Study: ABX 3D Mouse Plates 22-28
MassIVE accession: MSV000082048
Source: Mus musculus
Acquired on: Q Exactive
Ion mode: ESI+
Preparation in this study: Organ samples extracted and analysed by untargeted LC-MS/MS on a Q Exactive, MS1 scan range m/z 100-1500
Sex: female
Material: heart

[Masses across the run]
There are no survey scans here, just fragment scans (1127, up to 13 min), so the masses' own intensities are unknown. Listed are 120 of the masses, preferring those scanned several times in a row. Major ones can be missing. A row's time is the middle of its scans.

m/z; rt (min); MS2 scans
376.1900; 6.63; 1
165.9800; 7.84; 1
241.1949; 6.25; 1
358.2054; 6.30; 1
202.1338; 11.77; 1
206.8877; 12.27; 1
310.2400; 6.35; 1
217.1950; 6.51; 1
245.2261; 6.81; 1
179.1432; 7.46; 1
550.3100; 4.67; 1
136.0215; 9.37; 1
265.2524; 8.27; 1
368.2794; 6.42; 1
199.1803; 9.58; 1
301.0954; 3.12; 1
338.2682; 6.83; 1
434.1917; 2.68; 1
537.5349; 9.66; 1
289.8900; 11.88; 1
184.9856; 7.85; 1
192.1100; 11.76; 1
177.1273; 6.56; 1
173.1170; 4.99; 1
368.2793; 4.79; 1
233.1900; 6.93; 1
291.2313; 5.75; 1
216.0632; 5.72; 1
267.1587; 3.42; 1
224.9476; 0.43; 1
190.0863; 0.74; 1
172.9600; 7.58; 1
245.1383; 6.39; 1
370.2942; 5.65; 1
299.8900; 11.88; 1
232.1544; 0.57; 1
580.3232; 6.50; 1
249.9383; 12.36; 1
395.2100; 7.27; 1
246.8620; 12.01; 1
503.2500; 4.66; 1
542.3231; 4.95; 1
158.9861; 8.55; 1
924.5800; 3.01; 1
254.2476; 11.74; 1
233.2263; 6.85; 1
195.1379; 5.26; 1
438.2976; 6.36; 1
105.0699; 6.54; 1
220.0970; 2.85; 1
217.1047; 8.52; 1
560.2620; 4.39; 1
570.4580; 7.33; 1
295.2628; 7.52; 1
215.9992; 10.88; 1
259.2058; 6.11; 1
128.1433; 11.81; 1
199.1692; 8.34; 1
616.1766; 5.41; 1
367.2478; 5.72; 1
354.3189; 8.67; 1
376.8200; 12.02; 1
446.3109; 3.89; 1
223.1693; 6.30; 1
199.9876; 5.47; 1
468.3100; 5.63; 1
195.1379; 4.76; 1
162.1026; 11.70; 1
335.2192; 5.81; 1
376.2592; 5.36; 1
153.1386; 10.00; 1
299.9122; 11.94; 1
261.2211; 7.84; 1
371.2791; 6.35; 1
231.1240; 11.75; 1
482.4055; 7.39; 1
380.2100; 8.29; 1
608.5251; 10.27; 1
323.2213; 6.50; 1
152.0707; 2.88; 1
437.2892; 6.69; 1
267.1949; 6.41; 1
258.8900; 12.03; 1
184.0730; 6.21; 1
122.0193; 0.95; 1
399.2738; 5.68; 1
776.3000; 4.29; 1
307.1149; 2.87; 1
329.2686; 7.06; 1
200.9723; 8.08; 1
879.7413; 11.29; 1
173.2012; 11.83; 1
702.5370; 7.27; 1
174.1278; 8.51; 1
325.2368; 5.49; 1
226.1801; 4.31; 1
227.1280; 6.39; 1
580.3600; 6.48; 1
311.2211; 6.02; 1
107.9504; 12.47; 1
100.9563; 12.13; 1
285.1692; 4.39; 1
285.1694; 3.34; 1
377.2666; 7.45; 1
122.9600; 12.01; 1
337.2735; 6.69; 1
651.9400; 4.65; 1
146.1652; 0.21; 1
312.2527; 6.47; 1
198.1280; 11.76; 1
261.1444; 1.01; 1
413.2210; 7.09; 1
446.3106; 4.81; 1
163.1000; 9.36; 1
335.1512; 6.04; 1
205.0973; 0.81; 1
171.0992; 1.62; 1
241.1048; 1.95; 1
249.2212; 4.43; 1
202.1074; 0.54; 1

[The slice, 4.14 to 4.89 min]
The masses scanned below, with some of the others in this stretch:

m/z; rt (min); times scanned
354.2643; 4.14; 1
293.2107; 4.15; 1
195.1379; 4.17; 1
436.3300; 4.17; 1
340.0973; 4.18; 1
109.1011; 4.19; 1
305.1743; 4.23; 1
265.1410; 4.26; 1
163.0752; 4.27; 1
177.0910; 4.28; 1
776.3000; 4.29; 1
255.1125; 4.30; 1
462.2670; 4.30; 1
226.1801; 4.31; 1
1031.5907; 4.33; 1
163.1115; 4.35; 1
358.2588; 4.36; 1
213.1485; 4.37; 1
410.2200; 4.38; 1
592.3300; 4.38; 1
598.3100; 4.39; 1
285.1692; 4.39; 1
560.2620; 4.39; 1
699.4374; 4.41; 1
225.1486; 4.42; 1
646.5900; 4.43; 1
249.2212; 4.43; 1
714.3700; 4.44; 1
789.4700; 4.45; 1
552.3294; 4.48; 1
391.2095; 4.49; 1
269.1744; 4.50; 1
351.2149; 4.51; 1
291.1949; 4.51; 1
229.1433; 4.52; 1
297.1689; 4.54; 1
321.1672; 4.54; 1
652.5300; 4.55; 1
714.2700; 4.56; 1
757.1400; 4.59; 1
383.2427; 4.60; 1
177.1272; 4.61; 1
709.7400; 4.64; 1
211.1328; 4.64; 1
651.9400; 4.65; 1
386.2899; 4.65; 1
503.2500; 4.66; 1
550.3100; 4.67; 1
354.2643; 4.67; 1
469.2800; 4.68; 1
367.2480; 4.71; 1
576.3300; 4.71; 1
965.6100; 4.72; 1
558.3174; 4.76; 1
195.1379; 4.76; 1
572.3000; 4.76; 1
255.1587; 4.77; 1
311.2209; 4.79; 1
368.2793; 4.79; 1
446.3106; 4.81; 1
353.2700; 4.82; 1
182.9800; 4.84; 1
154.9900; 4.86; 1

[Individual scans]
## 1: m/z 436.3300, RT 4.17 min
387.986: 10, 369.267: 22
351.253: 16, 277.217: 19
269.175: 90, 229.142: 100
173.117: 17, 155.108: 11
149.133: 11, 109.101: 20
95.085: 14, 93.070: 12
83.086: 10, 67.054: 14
Small ions: 149.133 C11H17+, 109.101 C8H13+, 95.085 C7H11+, 93.070 C7H9+, 83.086 C6H11+, 67.054 C5H7+. No confident formula. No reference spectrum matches.

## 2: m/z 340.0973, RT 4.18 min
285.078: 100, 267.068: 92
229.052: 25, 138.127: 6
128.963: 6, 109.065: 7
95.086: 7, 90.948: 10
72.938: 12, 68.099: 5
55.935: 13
Small ions: 138.127 C9H16N+, 109.065 C7H9O+, 95.086 C7H11+. Candidate ion formulas, none certain: C22H14NO3+, score 0.38. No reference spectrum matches.

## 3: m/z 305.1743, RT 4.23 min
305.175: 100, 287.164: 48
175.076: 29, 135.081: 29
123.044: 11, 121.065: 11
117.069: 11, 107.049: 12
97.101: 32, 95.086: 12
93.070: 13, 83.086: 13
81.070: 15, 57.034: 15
The ion is C18H25O4+. Confidence 0.95.
Peaks: m/z 305.175 precursor; m/z 287.164 C18H23O3+ (loss of H2O); m/z 175.076 C11H11O2+; m/z 135.081 C9H11O+; m/z 123.044 C7H7O2+; m/z 121.065 C8H9O+; m/z 117.069 C9H9+; m/z 107.049 C7H7O+; m/z 97.101 C7H13+; m/z 95.086 C7H11+; m/z 93.070 C7H9+; m/z 83.086 C6H11+; m/z 81.070 C6H9+; m/z 57.034 C3H5O+

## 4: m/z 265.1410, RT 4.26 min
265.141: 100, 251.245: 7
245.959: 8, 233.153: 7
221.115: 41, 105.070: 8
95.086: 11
Ion formula probably C13H22NaO4+. Confidence 0.78.
Peaks: m/z 265.141 precursor; m/z 221.115 C11H18NaO3+ (loss of C2H4O); m/z 105.070 C8H9+; m/z 95.086 C7H11+

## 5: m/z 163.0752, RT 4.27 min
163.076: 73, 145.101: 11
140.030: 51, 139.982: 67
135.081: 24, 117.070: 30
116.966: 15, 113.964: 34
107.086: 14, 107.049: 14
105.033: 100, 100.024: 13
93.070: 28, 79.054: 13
Ion C10H11O2+, likely [M+H]+ of C10H10O2; structure open. A better scan would help confirm this. Confidence 0.80.
Peaks: m/z 163.076 precursor; m/z 135.081 C9H11O+ (loss of CO); m/z 117.070 C9H9+ (loss of CH2O2); m/z 107.086 C8H11+ (loss of C2O2); m/z 107.049 C7H7O+ (loss of C3H4O); m/z 105.033 C7H5O+ (loss of C3H6O); m/z 93.070 C7H9+ (loss of C3H2O2); m/z 79.054 C6H7+ (loss of C4H4O2)

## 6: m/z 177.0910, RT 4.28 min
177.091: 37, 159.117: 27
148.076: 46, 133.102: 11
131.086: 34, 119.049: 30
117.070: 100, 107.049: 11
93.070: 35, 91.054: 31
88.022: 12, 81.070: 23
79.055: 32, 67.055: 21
Ion C11H13O2+, likely [M+H]+ of C11H12O2; structure open. Confidence 0.77.
Possible structures for C11H12O2 [M+H]+ (probability): Allyl phenylacetate, C=CCOC(=O)Cc1ccccc1, p=27%; C=C1C(=COC(C)=O)C2C=CC1C2, p=3%; 2-methylcyclodeca-2,6,8-triene-1,4-dione, CC1=CC(=O)CC=CC=CCC1=O, p=3%; none of these, p=67%
Peaks: m/z 177.091 precursor; m/z 133.102 C10H13+ (loss of CO2); m/z 131.086 C10H11+ (loss of CH2O2); m/z 119.049 C8H7O+ (loss of C3H6O); m/z 117.070 C9H9+ (loss of C2H4O2); m/z 107.049 C7H7O+ (loss of C4H6O); m/z 93.070 C7H9+ (loss of C4H4O2); m/z 91.054 C7H7+ (loss of C4H6O2); m/z 81.070 C6H9+ (loss of C5H4O2); m/z 79.055 C6H7+ (loss of C5H6O2); m/z 67.055 C5H7+

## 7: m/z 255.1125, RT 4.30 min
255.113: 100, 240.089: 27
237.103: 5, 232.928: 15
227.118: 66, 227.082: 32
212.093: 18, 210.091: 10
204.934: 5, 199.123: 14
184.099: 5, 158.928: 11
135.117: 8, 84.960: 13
Ion C15H15N2O2+, likely [M+H]+ of C15H14N2O2; structure open. Confidence 0.81.
Peaks: m/z 255.113 precursor; m/z 240.089 C14H12N2O2+•; m/z 227.118 C14H15N2O+ (loss of CO); m/z 227.082 C13H11N2O2+ (loss of C2H4); m/z 210.091 C14H12NO+ (loss of CH3NO); m/z 199.123 C13H15N2+ (loss of C2O2)

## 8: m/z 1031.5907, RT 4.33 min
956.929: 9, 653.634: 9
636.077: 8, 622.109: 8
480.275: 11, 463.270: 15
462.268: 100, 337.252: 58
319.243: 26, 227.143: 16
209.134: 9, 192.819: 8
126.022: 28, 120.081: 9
The ion is C52H91N2O14S2+. Confidence 1.00. Class: Steroids and steroid derivatives.
Peaks: m/z 653.634 C44H81N2O+; m/z 319.243 C24H31+; m/z 227.143 C16H19O+; m/z 126.022 C2H8NO3S+; m/z 120.081 C8H10N+

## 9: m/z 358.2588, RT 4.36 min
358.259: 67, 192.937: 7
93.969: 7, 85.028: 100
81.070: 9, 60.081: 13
CAR 12:1;O, C19H35NO5, [M+H]+; acylcarnitine by its class-specific fragments. Only the carbons, unsaturation and extra oxygens of the chain are known.
Peaks: m/z 358.259 precursor; m/z 85.028 C4H5O2+; m/z 81.070 C6H9+; m/z 60.081 C3H10N+

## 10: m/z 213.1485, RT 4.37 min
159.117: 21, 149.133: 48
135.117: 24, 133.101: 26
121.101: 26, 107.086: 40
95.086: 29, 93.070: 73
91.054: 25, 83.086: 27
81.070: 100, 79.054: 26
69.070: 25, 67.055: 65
The ion is C12H21O3+. Confidence 1.00.
Peaks: m/z 159.117 C12H15+ (loss of 3 H2O); m/z 149.133 C11H17+ (loss of CH2O2 + H2O); m/z 135.117 C10H15+ (loss of C2H6O3); m/z 133.101 C10H13+; m/z 121.101 C9H13+ (loss of C3H8O3); m/z 107.086 C8H11+; m/z 95.086 C7H11+; m/z 93.070 C7H9+; m/z 91.054 C7H7+; m/z 83.086 C6H11+; m/z 81.070 C6H9+; m/z 79.054 C6H7+; m/z 69.070 C5H9+; m/z 67.055 C5H7+

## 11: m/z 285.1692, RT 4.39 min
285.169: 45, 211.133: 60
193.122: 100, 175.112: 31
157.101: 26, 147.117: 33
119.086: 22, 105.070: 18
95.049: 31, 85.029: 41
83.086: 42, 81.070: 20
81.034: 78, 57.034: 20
The ion is C15H25O5+. Confidence 1.00. Class: Fatty Acyls.
Peaks: m/z 285.169 precursor; m/z 211.133 C12H19O3+ (loss of C3H6O2); m/z 193.122 C12H17O2+ (loss of C3H8O3); m/z 175.112 C12H15O+; m/z 157.101 C12H13+; m/z 147.117 C11H15+; m/z 119.086 C9H11+; m/z 105.070 C8H9+; m/z 95.049 C6H7O+; m/z 85.029 C4H5O2+; m/z 83.086 C6H11+; m/z 81.070 C6H9+; m/z 81.034 C5H5O+; m/z 57.034 C3H5O+

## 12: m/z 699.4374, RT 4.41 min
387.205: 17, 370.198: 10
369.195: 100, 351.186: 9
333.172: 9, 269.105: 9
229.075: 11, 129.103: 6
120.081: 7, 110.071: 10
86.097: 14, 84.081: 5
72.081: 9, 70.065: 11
Small ions: 129.103 C6H13N2O+, 120.081 C8H10N+, 110.071 C5H8N3+, 86.097 C5H12N+, 84.081 C5H10N+, 72.081 C4H10N+, 70.065 C4H8N+. No confident formula. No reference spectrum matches.

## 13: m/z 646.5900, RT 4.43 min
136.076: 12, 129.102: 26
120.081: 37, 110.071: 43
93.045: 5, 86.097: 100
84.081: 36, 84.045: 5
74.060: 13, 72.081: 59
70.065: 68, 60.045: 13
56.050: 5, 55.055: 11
Small ions: 136.076 C8H10NO+, 129.102 C6H13N2O+, 120.081 C8H10N+, 110.071 C5H8N3+, 86.097 C5H12N+, 84.081 C5H10N+, 74.060 C3H8NO+, 72.081 C4H10N+, 70.065 C4H8N+, 60.045 C2H6NO+, 55.055 C4H7+. Candidate ion formulas, none certain: C45H76NO+, score 0.24; C38H81NO4P+, score 0.18. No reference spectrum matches.

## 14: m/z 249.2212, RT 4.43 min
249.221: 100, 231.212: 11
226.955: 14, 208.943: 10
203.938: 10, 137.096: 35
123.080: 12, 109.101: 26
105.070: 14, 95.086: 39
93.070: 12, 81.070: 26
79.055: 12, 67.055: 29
The ion is C17H29O+. A better scan would help confirm this. Confidence 0.97.
Peaks: m/z 249.221 precursor; m/z 137.096 C9H13O+; m/z 123.080 C8H11O+; m/z 109.101 C8H13+; m/z 105.070 C8H9+; m/z 95.086 C7H11+; m/z 93.070 C7H9+; m/z 81.070 C6H9+; m/z 79.055 C6H7+; m/z 67.055 C5H7+

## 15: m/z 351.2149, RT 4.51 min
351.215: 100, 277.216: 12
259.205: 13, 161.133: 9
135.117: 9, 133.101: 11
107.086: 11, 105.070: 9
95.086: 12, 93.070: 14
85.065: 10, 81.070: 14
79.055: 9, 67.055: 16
Level 3: related to the [M+H-H2O]+ ion of Prostaglandin H1, CCCCCC(O)C=CC1C2CC(OO2)C1CCCCCCC(=O)O, with +O -H2 (+13.9793 Da). That gives C20H31O5+. The formula is firmer than the structure.
Peaks: m/z 351.215 precursor; m/z 161.133 C12H17+; m/z 135.117 C10H15+; m/z 133.101 C10H13+; m/z 107.086 C8H11+; m/z 105.070 C8H9+; m/z 95.086 C7H11+; m/z 93.070 C7H9+; m/z 85.065 C5H9O+; m/z 81.070 C6H9+; m/z 79.055 C6H7+; m/z 67.055 C5H7+

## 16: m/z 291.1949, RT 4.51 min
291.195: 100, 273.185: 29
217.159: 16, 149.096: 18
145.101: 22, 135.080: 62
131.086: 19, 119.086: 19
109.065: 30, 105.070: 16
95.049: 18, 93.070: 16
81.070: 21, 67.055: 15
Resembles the [M+H]+ spectrum of FA 18:4;O (m/z 293.2111); the precursor differs by -H2. Likely C18H26O3, observed as [M+H]+. Reads as two fewer hydrogens (one more ring or double bond). The formula is firmer than the structure.
Peaks: m/z 291.195 precursor; m/z 273.185 C18H25O2+ (loss of H2O); m/z 149.096 C10H13O+; m/z 145.101 C11H13+; m/z 135.080 C9H11O+; m/z 131.086 C10H11+; m/z 119.086 C9H11+; m/z 109.065 C7H9O+; m/z 105.070 C8H9+; m/z 95.049 C6H7O+; m/z 93.070 C7H9+; m/z 81.070 C6H9+; m/z 67.055 C5H7+

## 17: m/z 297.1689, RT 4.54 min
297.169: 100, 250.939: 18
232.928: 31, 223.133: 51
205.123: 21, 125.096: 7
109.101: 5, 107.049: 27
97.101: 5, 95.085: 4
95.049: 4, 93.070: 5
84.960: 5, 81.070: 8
Small ions: 125.096 C8H13O+, 109.101 C8H13+, 107.049 C7H7O+, 97.101 C7H13+, 95.085 C7H11+, 95.049 C6H7O+, 93.070 C7H9+, 81.070 C6H9+. No confident formula. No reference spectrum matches.

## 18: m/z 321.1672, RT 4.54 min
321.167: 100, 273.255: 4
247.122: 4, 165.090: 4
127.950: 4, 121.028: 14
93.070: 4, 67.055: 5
Ion formula probably C16H26NaO5+. Confidence 0.50.
Peaks: m/z 321.167 precursor; m/z 165.090 C10H13O2+; m/z 121.028 C7H5O2+; m/z 93.070 C7H9+; m/z 67.055 C5H7+

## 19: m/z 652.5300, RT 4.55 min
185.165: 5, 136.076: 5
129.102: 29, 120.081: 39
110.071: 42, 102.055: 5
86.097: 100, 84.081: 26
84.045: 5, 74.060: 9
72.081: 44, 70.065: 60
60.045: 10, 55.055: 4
Small ions: 129.102 C6H13N2O+, 120.081 C8H10N+, 110.071 C5H8N3+, 86.097 C5H12N+, 84.081 C5H10N+, 74.060 C3H8NO+, 72.081 C4H10N+, 70.065 C4H8N+, 60.045 C2H6NO+. No confident formula. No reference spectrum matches.

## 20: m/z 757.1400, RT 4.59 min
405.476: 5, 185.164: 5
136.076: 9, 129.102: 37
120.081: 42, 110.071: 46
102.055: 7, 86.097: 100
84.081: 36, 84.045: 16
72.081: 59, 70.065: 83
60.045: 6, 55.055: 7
Small ions: 136.076 C8H10NO+, 129.102 C6H13N2O+, 120.081 C8H10N+, 110.071 C5H8N3+, 102.055 C4H8NO2+, 86.097 C5H12N+, 84.081 C5H10N+, 84.045 C4H6NO+, 72.081 C4H10N+, 70.065 C4H8N+, 60.045 C2H6NO+, 55.055 C4H7+. Candidate ion formulas, none certain: C20H34N6O23P+, score 0.16. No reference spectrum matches.

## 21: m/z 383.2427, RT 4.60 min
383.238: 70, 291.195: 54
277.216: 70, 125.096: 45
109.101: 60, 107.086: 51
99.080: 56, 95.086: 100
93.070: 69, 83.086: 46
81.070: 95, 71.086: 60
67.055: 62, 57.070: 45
Candidate ion formulas, none certain: C21H35O6+, score 0.89. Assuming C21H35O6+: fragment formulas: 291.195 C18H27O3+, 277.216 C18H29O2+, 125.096 C8H13O+, 109.101 C8H13+, 107.086 C8H11+, 99.080 C6H11O+, 95.086 C7H11+, 93.070 C7H9+, 83.086 C6H11+, 81.070 C6H9+, 71.086 C5H11+, 67.055 C5H7+, 57.070 C4H9+. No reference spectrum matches.

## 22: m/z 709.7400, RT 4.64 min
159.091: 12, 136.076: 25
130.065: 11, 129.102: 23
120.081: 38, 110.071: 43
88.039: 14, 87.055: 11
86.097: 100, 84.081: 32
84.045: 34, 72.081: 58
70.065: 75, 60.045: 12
Small ions: 159.091 C10H11N2+, 136.076 C8H10NO+, 130.065 C9H8N+, 129.102 C6H13N2O+, 120.081 C8H10N+, 110.071 C5H8N3+, 88.039 C3H6NO2+, 87.055 C3H7N2O+, 86.097 C5H12N+, 84.081 C5H10N+, 84.045 C4H6NO+, 72.081 C4H10N+, 70.065 C4H8N+, 60.045 C2H6NO+. No confident formula. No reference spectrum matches.

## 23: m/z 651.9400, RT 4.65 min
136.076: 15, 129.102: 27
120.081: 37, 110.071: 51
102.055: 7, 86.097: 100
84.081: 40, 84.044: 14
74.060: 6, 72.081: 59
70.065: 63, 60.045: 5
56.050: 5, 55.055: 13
Small ions: 136.076 C8H10NO+, 129.102 C6H13N2O+, 120.081 C8H10N+, 110.071 C5H8N3+, 102.055 C4H8NO2+, 86.097 C5H12N+, 84.081 C5H10N+, 84.044 C4H6NO+, 74.060 C3H8NO+, 72.081 C4H10N+, 70.065 C4H8N+, 60.045 C2H6NO+, 56.050 C3H6N+, 55.055 C4H7+. No confident formula. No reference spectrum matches.

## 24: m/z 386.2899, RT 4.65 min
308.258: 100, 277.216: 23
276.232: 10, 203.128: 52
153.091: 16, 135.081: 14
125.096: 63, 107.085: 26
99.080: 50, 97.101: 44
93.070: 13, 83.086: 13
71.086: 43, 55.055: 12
Ion formula probably C21H40NO5+. This ion alone may not settle the call. Confidence 0.63.
Peaks: m/z 308.258 C19H34NO2+ (loss of C2H6O3); m/z 277.216 C18H29O2+; m/z 276.232 C18H30NO+; m/z 203.128 C10H19O4+; m/z 153.091 C9H13O2+; m/z 135.081 C9H11O+; m/z 125.096 C8H13O+; m/z 107.085 C8H11+; m/z 99.080 C6H11O+; m/z 97.101 C7H13+; m/z 93.070 C7H9+; m/z 83.086 C6H11+; m/z 71.086 C5H11+; m/z 55.055 C4H7+

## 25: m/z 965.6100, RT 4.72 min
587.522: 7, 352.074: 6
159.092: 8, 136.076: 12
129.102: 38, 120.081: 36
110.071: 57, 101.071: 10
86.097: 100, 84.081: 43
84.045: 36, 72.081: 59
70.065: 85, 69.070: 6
Small ions: 159.092 C10H11N2+, 136.076 C8H10NO+, 129.102 C6H13N2O+, 120.081 C8H10N+, 110.071 C5H8N3+, 101.071 C4H9N2O+, 86.097 C5H12N+, 84.081 C5H10N+, 84.045 C4H6NO+, 72.081 C4H10N+, 70.065 C4H8N+, 69.070 C5H9+. No confident formula. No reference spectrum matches.

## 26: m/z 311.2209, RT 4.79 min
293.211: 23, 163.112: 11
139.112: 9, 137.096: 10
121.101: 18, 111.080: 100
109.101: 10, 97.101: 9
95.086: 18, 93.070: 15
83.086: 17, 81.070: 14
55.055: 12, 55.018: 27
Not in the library, but it fragments like FA 18:2;O offset by +13.9793 = +O -H2. Likely C18H30O4, observed as [M+H]+. The formula is firmer than the structure.
Peaks: m/z 293.211 C18H29O3+ (loss of H2O); m/z 163.112 C11H15O+; m/z 139.112 C9H15O+; m/z 137.096 C9H13O+; m/z 121.101 C9H13+; m/z 111.080 C7H11O+; m/z 109.101 C8H13+; m/z 97.101 C7H13+; m/z 95.086 C7H11+; m/z 93.070 C7H9+; m/z 83.086 C6H11+; m/z 81.070 C6H9+; m/z 55.055 C4H7+; m/z 55.018 C3H3O+

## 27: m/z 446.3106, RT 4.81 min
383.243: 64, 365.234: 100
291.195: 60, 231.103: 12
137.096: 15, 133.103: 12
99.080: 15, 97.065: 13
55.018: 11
Ion formula probably C23H44NO7+. This ion alone may not settle the call. Confidence 0.83.
Peaks: m/z 383.243 C21H35O6+; m/z 365.234 C21H33O5+; m/z 137.096 C9H13O+; m/z 99.080 C6H11O+; m/z 97.065 C6H9O+; m/z 55.018 C3H3O+

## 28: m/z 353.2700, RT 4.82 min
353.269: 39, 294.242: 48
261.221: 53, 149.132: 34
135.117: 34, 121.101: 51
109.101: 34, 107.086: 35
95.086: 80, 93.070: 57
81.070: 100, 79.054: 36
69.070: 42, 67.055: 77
A weak lead: MG 18:3, C21H36O4, [M+H]+. Confidence 0.56.
Peaks: m/z 353.269 precursor; m/z 261.221 C18H29O+ (loss of C3H8O3); m/z 149.132 C11H17+; m/z 135.117 C10H15+; m/z 121.101 C9H13+; m/z 109.101 C8H13+; m/z 107.086 C8H11+; m/z 95.086 C7H11+; m/z 93.070 C7H9+; m/z 81.070 C6H9+; m/z 79.054 C6H7+; m/z 69.070 C5H9+; m/z 67.055 C5H7+

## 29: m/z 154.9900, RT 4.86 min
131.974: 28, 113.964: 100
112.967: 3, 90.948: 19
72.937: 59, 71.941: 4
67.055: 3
Likely inorganic or metal-containing ion. Confidence 0.80.

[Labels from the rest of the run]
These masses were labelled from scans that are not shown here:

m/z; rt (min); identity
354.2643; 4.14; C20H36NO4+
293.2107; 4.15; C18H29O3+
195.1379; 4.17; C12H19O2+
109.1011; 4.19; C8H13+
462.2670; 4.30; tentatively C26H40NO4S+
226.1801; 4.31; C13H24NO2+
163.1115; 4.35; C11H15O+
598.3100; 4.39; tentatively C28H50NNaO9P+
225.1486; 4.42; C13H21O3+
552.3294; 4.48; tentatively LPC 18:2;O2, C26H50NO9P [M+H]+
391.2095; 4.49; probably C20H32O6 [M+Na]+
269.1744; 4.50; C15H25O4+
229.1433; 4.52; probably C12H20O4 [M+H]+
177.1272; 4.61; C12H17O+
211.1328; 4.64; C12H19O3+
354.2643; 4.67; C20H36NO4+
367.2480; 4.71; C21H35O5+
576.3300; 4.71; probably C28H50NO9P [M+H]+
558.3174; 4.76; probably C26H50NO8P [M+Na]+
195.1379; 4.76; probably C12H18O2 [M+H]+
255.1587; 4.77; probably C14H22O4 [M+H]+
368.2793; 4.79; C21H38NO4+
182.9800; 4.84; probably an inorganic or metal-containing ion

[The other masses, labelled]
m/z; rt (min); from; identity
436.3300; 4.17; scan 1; unassigned
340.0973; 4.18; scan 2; unassigned
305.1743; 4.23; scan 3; C18H25O4+
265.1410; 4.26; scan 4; tentatively C13H22NaO4+
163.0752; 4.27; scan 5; probably C10H10O2 [M+H]+
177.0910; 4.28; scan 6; probably C11H12O2 [M+H]+
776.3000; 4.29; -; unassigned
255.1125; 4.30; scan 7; probably C15H14N2O2 [M+H]+
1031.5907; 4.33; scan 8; C52H91N2O14S2+
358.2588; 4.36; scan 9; CAR 12:1;O, C19H35NO5 [M+H]+
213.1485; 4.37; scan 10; C12H21O3+
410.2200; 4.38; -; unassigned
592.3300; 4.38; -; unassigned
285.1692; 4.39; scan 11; C15H25O5+
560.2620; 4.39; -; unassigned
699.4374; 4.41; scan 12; unassigned
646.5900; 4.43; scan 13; unassigned
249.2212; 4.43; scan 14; probably C17H29O+
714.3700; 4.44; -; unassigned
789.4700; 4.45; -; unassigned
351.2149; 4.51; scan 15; C20H31O5+
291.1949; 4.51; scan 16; probably C18H26O3 [M+H]+
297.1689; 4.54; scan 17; unassigned
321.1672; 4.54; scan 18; tentatively C16H26NaO5+
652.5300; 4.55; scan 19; unassigned
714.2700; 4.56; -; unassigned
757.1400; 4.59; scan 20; unassigned
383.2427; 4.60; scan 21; unassigned
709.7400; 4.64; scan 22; unassigned
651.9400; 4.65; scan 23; unassigned
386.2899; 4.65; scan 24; tentatively C21H40NO5+
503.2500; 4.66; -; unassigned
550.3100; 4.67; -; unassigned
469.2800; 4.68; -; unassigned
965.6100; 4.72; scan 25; unassigned
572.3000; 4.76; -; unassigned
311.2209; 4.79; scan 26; probably C18H30O4 [M+H]+
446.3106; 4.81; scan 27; tentatively C23H44NO7+
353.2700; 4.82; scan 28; tentatively MG 18:3, C21H36O4 [M+H]+
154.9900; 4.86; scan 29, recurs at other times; probably an inorganic or metal-containing ion (perhaps background, or a peak's tail)